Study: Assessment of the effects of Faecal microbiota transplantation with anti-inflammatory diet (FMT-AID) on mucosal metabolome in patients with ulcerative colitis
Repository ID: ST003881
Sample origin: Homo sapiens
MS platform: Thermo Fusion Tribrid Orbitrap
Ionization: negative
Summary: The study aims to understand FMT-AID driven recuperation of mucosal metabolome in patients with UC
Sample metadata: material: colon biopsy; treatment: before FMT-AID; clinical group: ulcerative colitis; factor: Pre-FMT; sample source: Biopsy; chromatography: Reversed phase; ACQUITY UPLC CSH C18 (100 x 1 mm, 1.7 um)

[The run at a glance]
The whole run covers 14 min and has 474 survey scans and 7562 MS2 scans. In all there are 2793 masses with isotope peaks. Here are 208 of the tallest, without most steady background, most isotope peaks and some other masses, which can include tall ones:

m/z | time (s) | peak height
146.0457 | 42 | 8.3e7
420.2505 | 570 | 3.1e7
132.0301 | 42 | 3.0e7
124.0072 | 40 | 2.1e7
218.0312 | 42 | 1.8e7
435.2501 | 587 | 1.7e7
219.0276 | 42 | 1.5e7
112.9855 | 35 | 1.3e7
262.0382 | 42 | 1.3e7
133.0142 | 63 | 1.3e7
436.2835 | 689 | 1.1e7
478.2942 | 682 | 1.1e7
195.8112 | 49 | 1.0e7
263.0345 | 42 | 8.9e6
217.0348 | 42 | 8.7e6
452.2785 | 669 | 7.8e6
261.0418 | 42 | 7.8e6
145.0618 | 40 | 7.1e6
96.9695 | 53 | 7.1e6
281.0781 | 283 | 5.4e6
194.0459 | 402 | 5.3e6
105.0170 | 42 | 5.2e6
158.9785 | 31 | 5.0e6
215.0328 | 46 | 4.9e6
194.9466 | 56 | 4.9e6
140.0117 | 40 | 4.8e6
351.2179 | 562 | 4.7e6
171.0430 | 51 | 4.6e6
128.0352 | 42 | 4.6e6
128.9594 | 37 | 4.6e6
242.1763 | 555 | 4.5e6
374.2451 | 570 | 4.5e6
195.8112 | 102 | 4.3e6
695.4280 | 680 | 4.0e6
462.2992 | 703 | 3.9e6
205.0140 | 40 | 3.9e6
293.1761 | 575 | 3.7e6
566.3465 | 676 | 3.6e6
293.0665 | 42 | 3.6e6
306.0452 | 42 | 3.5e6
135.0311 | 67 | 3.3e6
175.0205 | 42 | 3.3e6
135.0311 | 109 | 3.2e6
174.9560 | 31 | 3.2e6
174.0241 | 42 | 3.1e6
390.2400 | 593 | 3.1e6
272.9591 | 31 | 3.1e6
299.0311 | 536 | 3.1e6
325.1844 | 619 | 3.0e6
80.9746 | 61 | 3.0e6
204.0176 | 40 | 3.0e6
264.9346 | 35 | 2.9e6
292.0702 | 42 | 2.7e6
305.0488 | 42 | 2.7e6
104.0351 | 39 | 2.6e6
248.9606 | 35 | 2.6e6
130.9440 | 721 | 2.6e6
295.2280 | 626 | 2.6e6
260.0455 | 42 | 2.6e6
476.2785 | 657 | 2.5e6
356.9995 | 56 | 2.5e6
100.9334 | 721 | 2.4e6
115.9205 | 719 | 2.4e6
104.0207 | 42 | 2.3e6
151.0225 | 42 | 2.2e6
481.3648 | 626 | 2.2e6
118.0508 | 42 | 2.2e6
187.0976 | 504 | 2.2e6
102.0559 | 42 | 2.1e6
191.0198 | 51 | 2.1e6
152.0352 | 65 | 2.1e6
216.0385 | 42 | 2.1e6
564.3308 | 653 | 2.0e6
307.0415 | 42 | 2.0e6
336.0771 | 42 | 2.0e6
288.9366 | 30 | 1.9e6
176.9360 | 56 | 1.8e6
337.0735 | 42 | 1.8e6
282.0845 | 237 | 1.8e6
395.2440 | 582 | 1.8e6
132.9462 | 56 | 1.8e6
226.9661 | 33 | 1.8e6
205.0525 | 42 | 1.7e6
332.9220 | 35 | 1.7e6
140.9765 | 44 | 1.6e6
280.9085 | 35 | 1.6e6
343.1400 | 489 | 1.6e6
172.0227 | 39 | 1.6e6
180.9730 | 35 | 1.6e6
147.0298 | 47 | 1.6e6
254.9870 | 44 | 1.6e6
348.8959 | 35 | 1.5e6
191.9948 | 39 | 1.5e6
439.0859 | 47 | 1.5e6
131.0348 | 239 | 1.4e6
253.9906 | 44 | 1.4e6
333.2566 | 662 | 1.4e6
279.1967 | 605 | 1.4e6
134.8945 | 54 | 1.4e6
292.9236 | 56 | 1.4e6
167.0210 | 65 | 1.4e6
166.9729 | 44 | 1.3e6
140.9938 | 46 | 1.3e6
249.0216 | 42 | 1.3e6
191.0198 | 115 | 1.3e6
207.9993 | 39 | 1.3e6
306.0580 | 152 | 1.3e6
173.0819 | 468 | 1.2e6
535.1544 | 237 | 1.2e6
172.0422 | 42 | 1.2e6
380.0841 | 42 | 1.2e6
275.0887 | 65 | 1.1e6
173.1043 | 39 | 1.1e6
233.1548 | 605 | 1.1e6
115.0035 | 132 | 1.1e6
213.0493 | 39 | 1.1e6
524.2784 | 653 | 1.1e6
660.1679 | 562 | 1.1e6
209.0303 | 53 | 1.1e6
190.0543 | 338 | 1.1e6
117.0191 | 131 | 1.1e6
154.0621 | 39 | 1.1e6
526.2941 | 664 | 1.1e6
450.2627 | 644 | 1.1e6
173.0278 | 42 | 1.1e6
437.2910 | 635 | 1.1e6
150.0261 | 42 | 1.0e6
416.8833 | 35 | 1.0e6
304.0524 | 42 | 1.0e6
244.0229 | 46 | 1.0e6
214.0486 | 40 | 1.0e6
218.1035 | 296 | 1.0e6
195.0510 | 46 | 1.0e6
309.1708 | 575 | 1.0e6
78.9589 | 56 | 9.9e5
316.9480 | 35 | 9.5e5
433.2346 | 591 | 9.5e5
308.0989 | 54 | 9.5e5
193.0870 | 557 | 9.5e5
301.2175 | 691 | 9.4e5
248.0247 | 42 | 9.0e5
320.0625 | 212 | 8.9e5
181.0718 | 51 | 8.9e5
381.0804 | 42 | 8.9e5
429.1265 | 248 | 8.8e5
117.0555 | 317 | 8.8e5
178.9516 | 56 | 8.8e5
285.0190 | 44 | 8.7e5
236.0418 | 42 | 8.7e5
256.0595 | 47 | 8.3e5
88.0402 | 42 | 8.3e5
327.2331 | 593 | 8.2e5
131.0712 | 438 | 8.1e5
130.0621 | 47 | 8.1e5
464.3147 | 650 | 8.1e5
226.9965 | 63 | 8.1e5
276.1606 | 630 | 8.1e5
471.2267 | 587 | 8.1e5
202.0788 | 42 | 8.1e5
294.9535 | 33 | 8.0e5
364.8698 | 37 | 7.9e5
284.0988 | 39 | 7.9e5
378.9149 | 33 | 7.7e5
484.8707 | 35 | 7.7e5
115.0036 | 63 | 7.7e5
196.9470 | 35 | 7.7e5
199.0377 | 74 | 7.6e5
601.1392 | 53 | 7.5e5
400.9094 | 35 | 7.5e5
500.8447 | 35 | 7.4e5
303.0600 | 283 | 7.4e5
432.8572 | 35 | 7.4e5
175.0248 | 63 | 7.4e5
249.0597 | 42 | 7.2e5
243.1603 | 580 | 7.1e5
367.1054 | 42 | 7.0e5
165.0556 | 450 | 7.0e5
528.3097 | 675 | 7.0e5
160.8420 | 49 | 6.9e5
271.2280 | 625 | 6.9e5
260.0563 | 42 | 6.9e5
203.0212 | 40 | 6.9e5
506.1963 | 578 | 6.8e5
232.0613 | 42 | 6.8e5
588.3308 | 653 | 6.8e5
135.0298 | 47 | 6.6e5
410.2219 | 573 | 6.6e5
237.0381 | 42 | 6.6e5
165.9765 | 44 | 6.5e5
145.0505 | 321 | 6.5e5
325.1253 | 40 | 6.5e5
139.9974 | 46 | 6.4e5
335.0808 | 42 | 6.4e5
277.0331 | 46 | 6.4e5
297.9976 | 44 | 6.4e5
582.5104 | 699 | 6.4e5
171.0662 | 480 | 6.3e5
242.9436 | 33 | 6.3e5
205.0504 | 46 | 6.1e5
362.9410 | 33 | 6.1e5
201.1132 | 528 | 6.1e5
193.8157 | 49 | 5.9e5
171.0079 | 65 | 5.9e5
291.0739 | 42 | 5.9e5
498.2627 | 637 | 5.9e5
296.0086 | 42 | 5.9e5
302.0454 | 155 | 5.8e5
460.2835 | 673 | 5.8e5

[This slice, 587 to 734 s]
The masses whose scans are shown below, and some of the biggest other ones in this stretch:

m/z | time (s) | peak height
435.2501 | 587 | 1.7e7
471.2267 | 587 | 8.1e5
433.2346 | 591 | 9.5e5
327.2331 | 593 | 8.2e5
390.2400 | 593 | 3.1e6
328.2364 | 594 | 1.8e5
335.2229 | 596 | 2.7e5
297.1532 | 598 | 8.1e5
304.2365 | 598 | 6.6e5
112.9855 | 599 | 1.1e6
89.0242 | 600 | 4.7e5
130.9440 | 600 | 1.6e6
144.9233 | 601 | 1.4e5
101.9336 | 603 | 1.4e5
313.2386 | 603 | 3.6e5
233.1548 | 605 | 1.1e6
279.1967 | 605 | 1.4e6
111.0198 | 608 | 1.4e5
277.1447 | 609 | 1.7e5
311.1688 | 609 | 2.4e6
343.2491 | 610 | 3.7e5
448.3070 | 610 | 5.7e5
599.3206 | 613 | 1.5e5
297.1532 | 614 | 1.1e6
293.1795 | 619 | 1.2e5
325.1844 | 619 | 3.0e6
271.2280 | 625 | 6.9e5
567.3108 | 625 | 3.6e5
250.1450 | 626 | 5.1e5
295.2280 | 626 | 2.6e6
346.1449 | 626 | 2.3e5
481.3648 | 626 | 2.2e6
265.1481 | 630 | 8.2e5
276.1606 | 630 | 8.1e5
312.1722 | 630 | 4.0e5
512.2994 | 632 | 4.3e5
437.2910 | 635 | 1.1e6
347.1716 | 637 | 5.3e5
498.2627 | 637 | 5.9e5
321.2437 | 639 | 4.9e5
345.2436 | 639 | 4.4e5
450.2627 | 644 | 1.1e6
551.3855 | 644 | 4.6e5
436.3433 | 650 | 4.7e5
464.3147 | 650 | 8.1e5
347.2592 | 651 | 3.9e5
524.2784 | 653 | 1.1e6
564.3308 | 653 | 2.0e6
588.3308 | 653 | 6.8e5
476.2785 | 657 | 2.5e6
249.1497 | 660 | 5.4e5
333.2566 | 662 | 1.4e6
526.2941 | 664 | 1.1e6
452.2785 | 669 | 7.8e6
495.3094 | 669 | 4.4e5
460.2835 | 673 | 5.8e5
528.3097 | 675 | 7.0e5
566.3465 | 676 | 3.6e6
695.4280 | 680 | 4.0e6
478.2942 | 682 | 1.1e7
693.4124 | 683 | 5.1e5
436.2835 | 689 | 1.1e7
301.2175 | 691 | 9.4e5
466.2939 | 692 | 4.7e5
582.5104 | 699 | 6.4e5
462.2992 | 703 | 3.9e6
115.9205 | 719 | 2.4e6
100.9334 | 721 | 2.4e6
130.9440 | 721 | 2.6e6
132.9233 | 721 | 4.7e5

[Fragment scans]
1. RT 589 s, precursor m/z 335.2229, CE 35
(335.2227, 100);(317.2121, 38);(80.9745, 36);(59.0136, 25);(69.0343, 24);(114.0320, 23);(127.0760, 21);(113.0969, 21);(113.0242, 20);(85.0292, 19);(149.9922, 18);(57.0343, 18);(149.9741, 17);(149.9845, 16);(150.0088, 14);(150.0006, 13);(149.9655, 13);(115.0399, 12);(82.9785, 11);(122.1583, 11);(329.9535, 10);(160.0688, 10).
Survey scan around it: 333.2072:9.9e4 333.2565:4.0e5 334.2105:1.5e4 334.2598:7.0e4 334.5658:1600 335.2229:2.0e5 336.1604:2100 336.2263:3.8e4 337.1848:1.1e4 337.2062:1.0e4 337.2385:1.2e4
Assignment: Composition C20H31O4-; not identified further. Estimated probability 0.99.

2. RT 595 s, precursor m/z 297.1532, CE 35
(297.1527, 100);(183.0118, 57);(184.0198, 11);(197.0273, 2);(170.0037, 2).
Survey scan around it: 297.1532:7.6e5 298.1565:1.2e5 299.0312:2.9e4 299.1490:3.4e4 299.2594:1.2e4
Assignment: Ion C16H25O3S-, likely [M-H]- of C16H26O3S; structure open. Estimated probability 1.00. Likely class: Benzene and substituted derivatives.
Ranked candidates for C16H26O3S [M-H]-:
  4-decan-3-ylbenzenesulfonic acid, CCCCCCCC(CC)c1ccc(S(=O)(=O)O)cc1 (19%)
  4-decan-2-ylbenzenesulfonic acid, CCCCCCCCC(C)c1ccc(S(=O)(=O)O)cc1 (7%)
  4-decylbenzenesulfonic acid, CCCCCCCCCCc1ccc(S(=O)(=O)O)cc1 (5%)
  4-decan-5-ylbenzenesulfonic acid, CCCCCC(CCCC)c1ccc(S(=O)(=O)O)cc1 (4%)
  C10-LAS, CCCCCCC(CCC)c1ccc(S(=O)(=O)O)cc1 (4%)
  none of these (61%)

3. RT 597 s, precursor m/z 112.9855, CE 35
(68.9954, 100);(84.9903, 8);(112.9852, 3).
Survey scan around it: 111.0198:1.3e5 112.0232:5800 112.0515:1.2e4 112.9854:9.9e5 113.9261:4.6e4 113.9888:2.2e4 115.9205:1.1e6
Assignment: [M-H]- of C2HF3O2, probably Trifluoroacetic acid, O=C(O)C(F)(F)F. Estimated probability 0.81.
Ranked candidates for C2HF3O2 [M-H]-:
  Trifluoroacetic acid, O=C(O)C(F)(F)F (81%)
  none of these (19%)

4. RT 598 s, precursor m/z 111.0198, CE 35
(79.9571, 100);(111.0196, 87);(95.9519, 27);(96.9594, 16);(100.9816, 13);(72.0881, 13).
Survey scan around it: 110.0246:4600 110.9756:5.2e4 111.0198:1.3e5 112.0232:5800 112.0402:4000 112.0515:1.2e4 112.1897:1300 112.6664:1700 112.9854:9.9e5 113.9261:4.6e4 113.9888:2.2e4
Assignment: Likely inorganic or metal-containing ion. Estimated probability 0.65.

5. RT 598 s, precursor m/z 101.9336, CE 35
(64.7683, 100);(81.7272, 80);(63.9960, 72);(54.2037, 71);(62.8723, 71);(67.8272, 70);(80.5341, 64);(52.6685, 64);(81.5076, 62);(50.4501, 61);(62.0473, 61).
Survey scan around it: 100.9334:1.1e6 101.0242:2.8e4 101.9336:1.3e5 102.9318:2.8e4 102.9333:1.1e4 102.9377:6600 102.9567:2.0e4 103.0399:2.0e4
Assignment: Likely inorganic or metal-containing ion. This scan alone may not settle the call. Estimated probability 0.78.

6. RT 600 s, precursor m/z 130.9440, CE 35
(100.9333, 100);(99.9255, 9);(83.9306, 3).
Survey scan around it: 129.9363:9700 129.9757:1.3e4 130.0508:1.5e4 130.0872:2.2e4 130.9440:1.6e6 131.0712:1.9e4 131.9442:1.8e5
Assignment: Likely inorganic or metal-containing ion. Estimated probability 0.80.

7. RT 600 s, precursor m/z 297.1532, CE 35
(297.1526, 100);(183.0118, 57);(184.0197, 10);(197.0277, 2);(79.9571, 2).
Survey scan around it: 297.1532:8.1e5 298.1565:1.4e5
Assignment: Ion C16H25O3S-, likely [M-H]- of C16H26O3S; structure open. Estimated probability 1.00. Likely class: Benzene and substituted derivatives.
Ranked candidates for C16H26O3S [M-H]-:
  4-decan-3-ylbenzenesulfonic acid, CCCCCCCC(CC)c1ccc(S(=O)(=O)O)cc1 (19%)
  4-decan-2-ylbenzenesulfonic acid, CCCCCCCCC(C)c1ccc(S(=O)(=O)O)cc1 (7%)
  4-decylbenzenesulfonic acid, CCCCCCCCCCc1ccc(S(=O)(=O)O)cc1 (5%)
  4-decan-5-ylbenzenesulfonic acid, CCCCCC(CCCC)c1ccc(S(=O)(=O)O)cc1 (4%)
  C10-LAS, CCCCCCC(CCC)c1ccc(S(=O)(=O)O)cc1 (4%)
  none of these (61%)

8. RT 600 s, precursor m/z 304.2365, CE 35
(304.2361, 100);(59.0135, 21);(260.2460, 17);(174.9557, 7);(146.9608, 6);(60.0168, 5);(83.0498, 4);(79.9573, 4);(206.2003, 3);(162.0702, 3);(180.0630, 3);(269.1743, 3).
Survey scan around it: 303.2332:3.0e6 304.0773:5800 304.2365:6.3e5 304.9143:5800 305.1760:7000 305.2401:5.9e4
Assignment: Composition C20H31O2-; not identified further. What was isolated is the M+1 isotope of that ion.

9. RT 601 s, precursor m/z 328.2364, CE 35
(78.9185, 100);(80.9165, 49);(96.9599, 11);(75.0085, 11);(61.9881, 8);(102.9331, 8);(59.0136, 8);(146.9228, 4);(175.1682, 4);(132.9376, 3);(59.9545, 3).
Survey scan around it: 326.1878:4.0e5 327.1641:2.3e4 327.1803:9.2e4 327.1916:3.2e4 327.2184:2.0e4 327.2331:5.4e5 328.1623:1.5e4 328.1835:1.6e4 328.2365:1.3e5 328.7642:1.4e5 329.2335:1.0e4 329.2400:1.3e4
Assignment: Composition C22H31O2-; not identified further. What was isolated is the M+1 isotope of that ion. The spectrum may be mixed.

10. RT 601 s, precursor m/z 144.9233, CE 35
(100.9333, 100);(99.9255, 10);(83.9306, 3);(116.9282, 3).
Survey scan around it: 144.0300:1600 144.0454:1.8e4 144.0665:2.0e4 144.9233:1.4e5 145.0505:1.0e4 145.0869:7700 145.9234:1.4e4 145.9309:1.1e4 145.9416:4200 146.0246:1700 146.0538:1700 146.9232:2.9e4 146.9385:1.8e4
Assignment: Likely inorganic or metal-containing ion. Estimated probability 0.80.

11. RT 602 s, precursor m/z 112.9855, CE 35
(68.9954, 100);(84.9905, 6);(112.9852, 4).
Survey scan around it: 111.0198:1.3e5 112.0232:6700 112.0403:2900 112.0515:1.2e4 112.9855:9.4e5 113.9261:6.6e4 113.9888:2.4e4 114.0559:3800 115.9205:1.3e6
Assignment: Tentatively Trifluoroacetic acid, O=C(O)C(F)(F)F (C2HF3O2, [M-H]-). Estimated probability 0.60. Likely class: Carboxylic acids and derivatives.
Ranked candidates for C2HF3O2 [M-H]-:
  Trifluoroacetic acid, O=C(O)C(F)(F)F (60%)
  none of these (40%)

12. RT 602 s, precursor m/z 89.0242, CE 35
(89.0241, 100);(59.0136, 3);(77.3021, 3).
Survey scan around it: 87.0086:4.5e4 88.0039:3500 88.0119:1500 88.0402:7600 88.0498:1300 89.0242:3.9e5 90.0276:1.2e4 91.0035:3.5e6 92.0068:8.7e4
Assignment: Ion C3H5O3-, likely [M-H]- of C3H6O3; structure open. This scan alone may not settle the call. Estimated probability 0.92.
Ranked candidates for C3H6O3 [M-H]-:
  3-hydroxypropionic acid, O=C(O)CCO (26%)
  Methoxyacetic acid, COCC(=O)O (7%)
  Lactic acid, CC(O)C(=O)O (7%)
  Dihydroxyacetone, O=C(CO)CO (6%)
  3-(hydroxymethyl)oxiran-2-ol, OCC1OC1O (3%)
  none of these (51%)

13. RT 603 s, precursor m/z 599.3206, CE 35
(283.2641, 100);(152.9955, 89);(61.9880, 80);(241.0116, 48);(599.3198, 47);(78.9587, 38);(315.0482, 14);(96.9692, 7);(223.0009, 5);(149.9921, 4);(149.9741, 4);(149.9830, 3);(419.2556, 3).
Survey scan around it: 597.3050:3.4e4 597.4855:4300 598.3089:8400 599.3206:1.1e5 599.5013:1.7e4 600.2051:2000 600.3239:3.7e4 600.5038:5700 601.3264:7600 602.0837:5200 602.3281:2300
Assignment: Level 3: LPI 18:0 | C27H53O12P | [M-H]-.

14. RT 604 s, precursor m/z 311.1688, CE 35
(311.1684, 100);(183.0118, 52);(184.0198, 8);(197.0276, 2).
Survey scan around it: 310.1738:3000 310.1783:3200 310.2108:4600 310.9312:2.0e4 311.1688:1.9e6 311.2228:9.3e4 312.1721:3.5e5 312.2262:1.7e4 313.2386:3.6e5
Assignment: Composition C17H27O3S-; not identified further. Estimated probability 1.00.

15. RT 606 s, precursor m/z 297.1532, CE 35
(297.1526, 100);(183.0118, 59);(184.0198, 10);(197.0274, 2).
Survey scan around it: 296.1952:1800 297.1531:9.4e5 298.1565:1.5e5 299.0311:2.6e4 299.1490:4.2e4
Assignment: Ion C16H25O3S-, likely [M-H]- of C16H26O3S; structure open. Estimated probability 1.00. Likely class: Benzene and substituted derivatives.
Ranked candidates for C16H26O3S [M-H]-:
  4-decan-3-ylbenzenesulfonic acid, CCCCCCCC(CC)c1ccc(S(=O)(=O)O)cc1 (19%)
  4-decan-2-ylbenzenesulfonic acid, CCCCCCCCC(C)c1ccc(S(=O)(=O)O)cc1 (7%)
  4-decylbenzenesulfonic acid, CCCCCCCCCCc1ccc(S(=O)(=O)O)cc1 (5%)
  4-decan-5-ylbenzenesulfonic acid, CCCCCC(CCCC)c1ccc(S(=O)(=O)O)cc1 (4%)
  C10-LAS, CCCCCCC(CCC)c1ccc(S(=O)(=O)O)cc1 (4%)
  none of these (61%)

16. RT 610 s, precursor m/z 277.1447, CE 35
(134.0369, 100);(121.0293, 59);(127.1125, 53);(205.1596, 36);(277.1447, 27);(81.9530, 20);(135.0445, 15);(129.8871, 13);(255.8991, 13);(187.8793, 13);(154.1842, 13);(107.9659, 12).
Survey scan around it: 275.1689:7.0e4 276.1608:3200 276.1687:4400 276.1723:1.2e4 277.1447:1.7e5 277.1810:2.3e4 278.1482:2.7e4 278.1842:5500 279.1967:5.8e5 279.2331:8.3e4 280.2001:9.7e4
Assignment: Ion C16H21O4-, likely [M-H]- of C16H22O4; structure open. Estimated probability 0.96.
Ranked candidates for C16H22O4 [M-H]-:
  Octyl hydrogen phthalate, CCCCCCCCOC(=O)c1ccccc1C(=O)O (21%)
  MEHP, CCCCC(CC)COC(=O)c1ccccc1C(=O)O (16%)
  none of these (63%)

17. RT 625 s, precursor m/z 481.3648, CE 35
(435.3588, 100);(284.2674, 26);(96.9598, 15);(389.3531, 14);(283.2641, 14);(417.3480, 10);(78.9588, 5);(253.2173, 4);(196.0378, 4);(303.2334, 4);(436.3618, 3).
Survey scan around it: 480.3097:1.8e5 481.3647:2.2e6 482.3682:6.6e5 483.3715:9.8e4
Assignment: Ion formula probably C27H49N2O5-. Estimated probability 0.51.

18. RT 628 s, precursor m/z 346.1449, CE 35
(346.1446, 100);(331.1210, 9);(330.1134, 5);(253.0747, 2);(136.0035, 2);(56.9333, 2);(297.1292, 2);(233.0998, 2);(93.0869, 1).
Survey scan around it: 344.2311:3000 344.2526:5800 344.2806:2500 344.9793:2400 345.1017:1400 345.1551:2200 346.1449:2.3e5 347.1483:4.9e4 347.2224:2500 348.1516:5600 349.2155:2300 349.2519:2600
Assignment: Composition C22H20NO3-; not identified further. Estimated probability 0.93.

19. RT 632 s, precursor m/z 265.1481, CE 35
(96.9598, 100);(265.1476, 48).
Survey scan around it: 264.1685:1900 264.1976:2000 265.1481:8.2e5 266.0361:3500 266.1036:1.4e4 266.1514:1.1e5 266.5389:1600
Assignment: [M-H]- of C12H26O4S; probably Dodecyl sulfate, CCCCCCCCCCCCOS(=O)(=O)O or a near isomer. Estimated probability 0.80. Likely class: Organic sulfuric acids and derivatives.

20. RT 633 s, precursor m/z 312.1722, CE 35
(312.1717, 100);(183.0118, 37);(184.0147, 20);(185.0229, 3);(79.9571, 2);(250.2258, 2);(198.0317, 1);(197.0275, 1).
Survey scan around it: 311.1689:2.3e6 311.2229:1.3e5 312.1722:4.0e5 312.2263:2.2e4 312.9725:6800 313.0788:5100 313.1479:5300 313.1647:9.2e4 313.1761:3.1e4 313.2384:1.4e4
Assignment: Ion C17H27O3S-, likely [M-H]- of C17H28O3S; structure open. What was isolated is the M+1 isotope of that ion. Estimated probability 0.93.

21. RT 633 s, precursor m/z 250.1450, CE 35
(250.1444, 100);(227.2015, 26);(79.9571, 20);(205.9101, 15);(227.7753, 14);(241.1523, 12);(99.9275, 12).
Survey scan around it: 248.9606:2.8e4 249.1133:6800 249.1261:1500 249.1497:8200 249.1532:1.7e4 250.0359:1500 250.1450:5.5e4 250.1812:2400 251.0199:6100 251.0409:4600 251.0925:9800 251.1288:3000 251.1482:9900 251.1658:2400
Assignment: Composition C14H20NO3-; not identified further. This scan alone may not settle the call. Much of the strong signal is not assigned to this ion.

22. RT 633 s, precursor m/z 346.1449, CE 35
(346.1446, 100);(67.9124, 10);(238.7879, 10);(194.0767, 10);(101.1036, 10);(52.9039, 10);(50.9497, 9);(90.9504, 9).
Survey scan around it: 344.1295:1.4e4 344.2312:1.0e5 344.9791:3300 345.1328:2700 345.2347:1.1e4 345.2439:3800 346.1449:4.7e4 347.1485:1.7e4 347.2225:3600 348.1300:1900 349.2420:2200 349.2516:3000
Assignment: Composition C22H20NO3-; not identified further. This scan alone may not settle the call.

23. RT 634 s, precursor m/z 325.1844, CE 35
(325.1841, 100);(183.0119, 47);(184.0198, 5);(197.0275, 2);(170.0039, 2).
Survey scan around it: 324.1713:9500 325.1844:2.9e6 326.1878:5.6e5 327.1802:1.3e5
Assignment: [M-H]- of C18H30O3S; a weak lead is 4-dodecan-6-ylbenzenesulfonic acid, CCCCCCC(CCCCC)c1ccc(S(=O)(=O)O)cc1 or something close to it. Estimated probability 0.52.

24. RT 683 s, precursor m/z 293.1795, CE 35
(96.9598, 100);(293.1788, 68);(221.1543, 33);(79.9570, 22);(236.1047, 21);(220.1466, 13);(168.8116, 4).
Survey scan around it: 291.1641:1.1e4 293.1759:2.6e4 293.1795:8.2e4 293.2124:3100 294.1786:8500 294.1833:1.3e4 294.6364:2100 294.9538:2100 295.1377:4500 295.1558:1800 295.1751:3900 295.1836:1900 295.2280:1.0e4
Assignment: [M-H]- of C14H30O4S; a weak lead is Myristyl sulfate, CCCCCCCCCCCCCCOS(=O)(=O)O or something close to it. Estimated probability 0.51. Likely class: Organic sulfuric acids and derivatives.

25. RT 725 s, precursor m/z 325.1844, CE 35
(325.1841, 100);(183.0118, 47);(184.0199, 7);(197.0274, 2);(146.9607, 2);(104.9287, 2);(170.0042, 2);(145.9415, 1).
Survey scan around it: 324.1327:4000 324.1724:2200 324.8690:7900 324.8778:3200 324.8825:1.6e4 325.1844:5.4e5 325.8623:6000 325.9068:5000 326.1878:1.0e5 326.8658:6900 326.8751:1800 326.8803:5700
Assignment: Ion C18H29O3S-, likely [M-H]- of C18H30O3S; structure open. Estimated probability 0.98. Likely class: Benzene and substituted derivatives.
Ranked candidates for C18H30O3S [M-H]-:
  4-dodecan-2-ylbenzenesulfonic acid, CCCCCCCCCCC(C)c1ccc(S(=O)(=O)O)cc1 (23%)
  4-dodecan-3-ylbenzenesulfonic acid, CCCCCCCCCC(CC)c1ccc(S(=O)(=O)O)cc1 (10%)
  Dodecylbenzenesulfonic acid, CCCCCCCCCCCCc1ccc(S(=O)(=O)O)cc1 (3%)
  none of these (64%)

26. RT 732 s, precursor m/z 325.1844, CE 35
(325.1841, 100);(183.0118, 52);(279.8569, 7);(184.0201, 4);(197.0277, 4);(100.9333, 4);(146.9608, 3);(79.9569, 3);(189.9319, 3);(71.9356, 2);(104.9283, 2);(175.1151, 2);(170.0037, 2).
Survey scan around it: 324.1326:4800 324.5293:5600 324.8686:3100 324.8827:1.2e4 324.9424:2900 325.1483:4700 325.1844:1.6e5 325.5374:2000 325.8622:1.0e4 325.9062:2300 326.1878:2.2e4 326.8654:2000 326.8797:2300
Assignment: Ion C18H29O3S-, likely [M-H]- of C18H30O3S; structure open. Estimated probability 0.97. Likely class: Benzene and substituted derivatives.
Ranked candidates for C18H30O3S [M-H]-:
  4-dodecan-2-ylbenzenesulfonic acid, CCCCCCCCCCC(C)c1ccc(S(=O)(=O)O)cc1 (23%)
  4-dodecan-3-ylbenzenesulfonic acid, CCCCCCCCCC(CC)c1ccc(S(=O)(=O)O)cc1 (10%)
  Dodecylbenzenesulfonic acid, CCCCCCCCCCCCc1ccc(S(=O)(=O)O)cc1 (3%)
  none of these (64%)

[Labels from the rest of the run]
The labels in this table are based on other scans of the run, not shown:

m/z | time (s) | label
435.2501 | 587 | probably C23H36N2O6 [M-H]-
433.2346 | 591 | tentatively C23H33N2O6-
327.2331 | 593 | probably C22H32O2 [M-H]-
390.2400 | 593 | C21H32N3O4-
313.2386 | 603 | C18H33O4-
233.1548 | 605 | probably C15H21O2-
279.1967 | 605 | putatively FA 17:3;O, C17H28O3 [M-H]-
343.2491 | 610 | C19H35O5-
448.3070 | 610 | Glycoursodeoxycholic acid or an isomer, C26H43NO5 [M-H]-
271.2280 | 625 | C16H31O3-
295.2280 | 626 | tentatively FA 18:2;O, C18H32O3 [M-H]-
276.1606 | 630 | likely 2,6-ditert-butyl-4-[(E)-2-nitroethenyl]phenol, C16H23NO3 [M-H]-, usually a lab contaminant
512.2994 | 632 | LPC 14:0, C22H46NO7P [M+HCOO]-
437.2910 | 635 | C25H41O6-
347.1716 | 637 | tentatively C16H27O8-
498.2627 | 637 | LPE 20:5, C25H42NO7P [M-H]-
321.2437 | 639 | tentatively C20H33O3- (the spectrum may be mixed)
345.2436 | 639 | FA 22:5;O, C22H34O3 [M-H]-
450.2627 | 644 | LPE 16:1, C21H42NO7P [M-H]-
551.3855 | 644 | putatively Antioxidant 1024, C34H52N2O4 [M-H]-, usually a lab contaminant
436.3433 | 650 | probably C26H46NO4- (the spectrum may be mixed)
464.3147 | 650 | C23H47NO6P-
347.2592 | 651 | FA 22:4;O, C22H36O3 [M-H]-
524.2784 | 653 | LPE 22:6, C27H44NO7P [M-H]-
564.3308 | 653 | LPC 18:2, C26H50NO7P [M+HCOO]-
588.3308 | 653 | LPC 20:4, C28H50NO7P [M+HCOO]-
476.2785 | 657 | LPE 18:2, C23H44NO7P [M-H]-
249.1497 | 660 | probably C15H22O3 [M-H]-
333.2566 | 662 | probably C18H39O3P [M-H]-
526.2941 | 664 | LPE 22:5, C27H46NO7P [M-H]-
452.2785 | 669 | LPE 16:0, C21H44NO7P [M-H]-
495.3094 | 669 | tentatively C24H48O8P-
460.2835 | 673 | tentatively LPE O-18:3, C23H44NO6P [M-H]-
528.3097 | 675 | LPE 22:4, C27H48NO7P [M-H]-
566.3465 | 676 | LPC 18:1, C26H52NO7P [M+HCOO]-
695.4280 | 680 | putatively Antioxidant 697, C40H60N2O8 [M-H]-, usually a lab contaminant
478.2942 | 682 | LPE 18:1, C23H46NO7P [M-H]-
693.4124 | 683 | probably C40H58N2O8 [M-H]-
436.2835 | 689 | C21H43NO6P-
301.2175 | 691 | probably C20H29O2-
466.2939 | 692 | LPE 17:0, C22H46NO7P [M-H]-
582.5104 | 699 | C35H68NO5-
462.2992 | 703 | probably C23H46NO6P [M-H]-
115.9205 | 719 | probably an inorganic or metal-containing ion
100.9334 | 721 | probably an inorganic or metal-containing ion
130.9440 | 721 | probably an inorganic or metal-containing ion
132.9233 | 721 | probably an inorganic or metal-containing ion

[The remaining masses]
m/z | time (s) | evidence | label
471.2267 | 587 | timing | probably [M+Cl]- of the molecule that gives 435.2501 (C23H36N2O6)
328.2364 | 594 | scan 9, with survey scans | probably an isotope peak of 327.2331
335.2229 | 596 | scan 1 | C20H31O4-
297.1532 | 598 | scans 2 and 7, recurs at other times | probably C16H26O3S [M-H]- (perhaps background, or a peak's tail)
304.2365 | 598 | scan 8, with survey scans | probably an isotope peak of 303.2331
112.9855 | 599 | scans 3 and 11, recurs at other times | likely Trifluoroacetic acid, C2HF3O2 [M-H]-, usually a lab contaminant (perhaps background, or a peak's tail)
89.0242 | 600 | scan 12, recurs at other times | probably C3H6O3 [M-H]- (perhaps background, or a peak's tail)
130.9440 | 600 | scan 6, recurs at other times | probably an inorganic or metal-containing ion (perhaps background, or a peak's tail)
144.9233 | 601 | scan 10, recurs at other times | probably an inorganic or metal-containing ion (perhaps background, or a peak's tail)
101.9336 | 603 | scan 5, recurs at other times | probably an inorganic or metal-containing ion (perhaps background, or a peak's tail)
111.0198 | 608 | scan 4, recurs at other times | probably an inorganic or metal-containing ion (perhaps background, or a peak's tail)
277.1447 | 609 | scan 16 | probably C16H22O4 [M-H]-
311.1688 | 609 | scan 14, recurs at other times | C17H27O3S- (perhaps background, or a peak's tail)
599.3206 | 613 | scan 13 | LPI 18:0, C27H53O12P [M-H]-
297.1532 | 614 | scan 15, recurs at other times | probably C16H26O3S [M-H]- (perhaps background, or a peak's tail)
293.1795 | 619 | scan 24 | tentatively Myristyl sulfate or an isomer, C14H30O4S [M-H]-, usually a lab contaminant
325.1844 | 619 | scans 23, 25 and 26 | tentatively 4-dodecan-6-ylbenzenesulfonic acid or an isomer, C18H30O3S [M-H]-, usually a lab contaminant
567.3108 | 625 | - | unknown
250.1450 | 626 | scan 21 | probably C14H20NO3- (the spectrum may be mixed)
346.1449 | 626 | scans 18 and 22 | C22H20NO3-
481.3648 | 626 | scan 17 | tentatively C27H49N2O5-
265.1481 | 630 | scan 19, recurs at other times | likely Dodecyl sulfate or an isomer, C12H26O4S [M-H]-, usually a lab contaminant (perhaps background, or a peak's tail)
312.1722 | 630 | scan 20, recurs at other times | perhaps an isotope peak of C17H27O3S- (perhaps background, or a peak's tail)

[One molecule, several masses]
- At 587 s, 2 masses probably come from one molecule, C23H36N2O6: 435.2501 [M-H]- and 471.2267 [M+Cl]-.